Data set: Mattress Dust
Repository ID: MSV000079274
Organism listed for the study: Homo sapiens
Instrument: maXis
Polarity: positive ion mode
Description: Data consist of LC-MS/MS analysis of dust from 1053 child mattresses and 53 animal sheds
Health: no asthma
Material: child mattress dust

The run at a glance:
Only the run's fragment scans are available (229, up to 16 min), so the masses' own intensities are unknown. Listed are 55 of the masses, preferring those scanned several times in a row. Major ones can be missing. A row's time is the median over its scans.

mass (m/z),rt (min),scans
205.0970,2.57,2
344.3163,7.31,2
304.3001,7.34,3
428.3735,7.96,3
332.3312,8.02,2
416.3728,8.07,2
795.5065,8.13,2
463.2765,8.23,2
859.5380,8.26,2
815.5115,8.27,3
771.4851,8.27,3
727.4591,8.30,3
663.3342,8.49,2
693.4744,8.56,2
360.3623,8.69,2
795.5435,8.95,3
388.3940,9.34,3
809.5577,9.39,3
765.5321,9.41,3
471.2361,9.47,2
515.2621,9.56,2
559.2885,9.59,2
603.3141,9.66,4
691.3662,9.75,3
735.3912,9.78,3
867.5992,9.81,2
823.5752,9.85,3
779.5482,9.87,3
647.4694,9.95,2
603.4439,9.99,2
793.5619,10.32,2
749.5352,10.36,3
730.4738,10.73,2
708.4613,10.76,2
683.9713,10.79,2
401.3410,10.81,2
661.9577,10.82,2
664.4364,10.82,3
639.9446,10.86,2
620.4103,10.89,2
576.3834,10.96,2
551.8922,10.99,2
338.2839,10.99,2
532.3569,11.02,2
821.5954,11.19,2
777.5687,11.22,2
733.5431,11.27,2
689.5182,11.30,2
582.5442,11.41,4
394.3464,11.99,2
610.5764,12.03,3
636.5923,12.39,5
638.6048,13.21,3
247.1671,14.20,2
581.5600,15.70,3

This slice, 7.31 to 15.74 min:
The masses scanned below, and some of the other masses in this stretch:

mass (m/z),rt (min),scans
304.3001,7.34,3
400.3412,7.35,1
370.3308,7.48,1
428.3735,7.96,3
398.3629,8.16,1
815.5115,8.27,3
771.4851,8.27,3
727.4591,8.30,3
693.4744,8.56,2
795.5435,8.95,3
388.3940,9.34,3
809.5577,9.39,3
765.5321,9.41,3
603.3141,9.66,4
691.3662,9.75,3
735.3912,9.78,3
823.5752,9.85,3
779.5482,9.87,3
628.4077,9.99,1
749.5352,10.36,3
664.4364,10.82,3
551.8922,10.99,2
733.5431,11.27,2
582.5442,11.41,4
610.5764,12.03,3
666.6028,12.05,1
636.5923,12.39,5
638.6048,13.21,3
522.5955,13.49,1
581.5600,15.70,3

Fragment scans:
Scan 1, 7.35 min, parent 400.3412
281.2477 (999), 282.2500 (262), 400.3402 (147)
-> Likely formula C23H46NO4 ([M]+, ion C23H46NO4+).
Chance of each structure for C23H46NO4 [M]+: CCCCCCC=CCCCCCCCC(=O)OCC[N+](C)(CCO)CCO: 0.25 | 2-[(3S)-3-acetyloxyhexadecanoyl]oxyethyl-trimethylazanium, CCCCCCCCCCCCCC(CC(=O)OCC[N+](C)(C)C)OC(C)=O: 0.09 | other: 0.66

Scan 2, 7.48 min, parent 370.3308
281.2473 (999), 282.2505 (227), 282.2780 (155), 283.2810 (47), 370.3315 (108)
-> Likely formula C22H44NO3 ([M]+, ion C22H44NO3+).
Chance of each structure for C22H44NO3 [M]+: CCCCCCC=CCCCCCCCC(=O)OCC[N+](C)(C)CCO (in silico): 0.19 | other: 0.81

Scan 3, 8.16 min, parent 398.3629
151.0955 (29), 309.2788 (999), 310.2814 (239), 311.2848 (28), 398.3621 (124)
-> [M]+ of C24H48NO3; a weak lead is CCCCCCCCC=CCCCCCCCC(=O)OCC[N+](C)(C)CCO or something close to it.

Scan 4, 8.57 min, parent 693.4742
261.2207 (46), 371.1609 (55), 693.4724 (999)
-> Ion formula C34H70NaO12+; adduct and structure open. Another ion of the same compound would help confirm this.

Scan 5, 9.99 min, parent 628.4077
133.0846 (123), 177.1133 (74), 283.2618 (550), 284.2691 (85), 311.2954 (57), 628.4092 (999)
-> Tentative formulas, best first: C33H58NO10+ 0.09.

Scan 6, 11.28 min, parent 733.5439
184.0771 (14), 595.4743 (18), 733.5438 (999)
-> Tentative composition C39H78N2O8P+.

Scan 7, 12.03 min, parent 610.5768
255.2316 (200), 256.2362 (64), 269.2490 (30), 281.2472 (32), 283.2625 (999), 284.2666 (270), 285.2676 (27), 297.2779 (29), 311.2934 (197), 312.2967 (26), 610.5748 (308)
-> Fragment formulas: 283.2625 C18H35O2+, 255.2316 C16H31O2+. Tentative composition C38H76NO4+.
Chance of each structure for C38H76NO4 [M]+: bis(2-hexadecanoyloxyethyl)-dimethylazanium, CCCCCCCCCCCCCCCC(=O)OCC[N+](C)(C)CCOC(=O)CCCCCCCCCCCCCCC: 0.36 | other: 0.64

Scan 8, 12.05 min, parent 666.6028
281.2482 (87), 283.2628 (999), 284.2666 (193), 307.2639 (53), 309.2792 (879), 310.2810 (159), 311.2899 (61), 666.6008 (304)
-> Fragment formulas: 309.2792 C20H37O2+, 283.2628 C18H35O2+. Likely formula C41H80NO5 ([M]+, ion C41H80NO5+).
Chance of each structure for C41H80NO5 [M]+: CCCCCCCCC=CCCCCCCCC(=O)OCC[N+](C)(CCO)CCOC(=O)CCCCCCCCCCCCCCC (in silico): 0.20 | other: 0.80

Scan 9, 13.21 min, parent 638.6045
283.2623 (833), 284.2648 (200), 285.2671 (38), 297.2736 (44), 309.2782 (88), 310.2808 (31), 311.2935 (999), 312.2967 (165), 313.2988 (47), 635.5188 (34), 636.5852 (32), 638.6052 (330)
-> Assigned product ions: 311.2935 C20H39O2+, 283.2623 C18H35O2+. Tentative composition C40H80NO4+.

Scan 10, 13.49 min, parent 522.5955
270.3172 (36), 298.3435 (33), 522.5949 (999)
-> Ion formula C36H76N+; adduct and structure open.

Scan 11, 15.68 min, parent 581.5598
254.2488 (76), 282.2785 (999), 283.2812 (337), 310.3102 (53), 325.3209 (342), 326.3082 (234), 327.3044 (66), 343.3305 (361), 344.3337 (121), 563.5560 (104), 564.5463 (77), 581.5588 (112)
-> [M+H]+ of C36H72N2O3; a weak lead is CCCCCCCCCCCCCCCC(=O)NCCN(CCO)C(=O)CCCCCCCCCCCCCCC or something close to it. Likely class: Fatty Acyls.

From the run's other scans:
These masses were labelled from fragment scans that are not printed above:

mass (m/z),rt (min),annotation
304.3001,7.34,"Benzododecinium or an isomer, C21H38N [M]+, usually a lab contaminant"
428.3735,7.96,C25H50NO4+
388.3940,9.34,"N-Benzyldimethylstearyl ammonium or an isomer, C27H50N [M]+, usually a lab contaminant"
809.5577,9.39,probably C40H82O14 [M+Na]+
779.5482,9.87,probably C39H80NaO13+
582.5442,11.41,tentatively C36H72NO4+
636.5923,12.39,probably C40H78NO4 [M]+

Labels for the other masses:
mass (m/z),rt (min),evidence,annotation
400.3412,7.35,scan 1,probably C23H46NO4 [M]+
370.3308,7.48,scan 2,probably C22H44NO3 [M]+
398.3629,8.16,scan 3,"tentatively CCCCCCCCC=CCCCCCCCC(=O)OCC[N+](C)(C)CCO or an isomer, C24H48NO3 [M]+, usually a lab contaminant"
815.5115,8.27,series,"probably a PEG-type polymer or detergent, one of a series with steps of C2H4O"
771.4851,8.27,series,"probably a PEG-type polymer or detergent, one of a series with steps of C2H4O"
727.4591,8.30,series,"probably a PEG-type polymer or detergent, one of a series with steps of C2H4O"
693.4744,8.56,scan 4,probably C34H70NaO12+
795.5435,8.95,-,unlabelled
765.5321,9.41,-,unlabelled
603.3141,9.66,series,"probably a PEG-type polymer or detergent, one of a series with steps of C2H4O"
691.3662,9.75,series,"probably a PEG-type polymer or detergent, one of a series with steps of C2H4O"
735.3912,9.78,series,"probably a PEG-type polymer or detergent, one of a series with steps of C2H4O"
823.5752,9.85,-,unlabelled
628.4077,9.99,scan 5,unlabelled
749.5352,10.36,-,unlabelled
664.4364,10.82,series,"probably a PEG-type polymer or detergent, one of a series with steps of C2H4O"
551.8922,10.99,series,"probably a PEG-type polymer or detergent, one of a series with steps of C2H4O"
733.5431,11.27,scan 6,tentatively C39H78N2O8P+
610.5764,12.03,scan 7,tentatively C38H76NO4+
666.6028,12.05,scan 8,probably C41H80NO5 [M]+
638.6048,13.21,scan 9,tentatively C40H80NO4+
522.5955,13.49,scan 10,C36H76N+
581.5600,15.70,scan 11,"tentatively CCCCCCCCCCCCCCCC(=O)NCCN(CCO)C(=O)CCCCCCCCCCCCCCC or an isomer, C36H72N2O3 [M+H]+, usually a lab contaminant"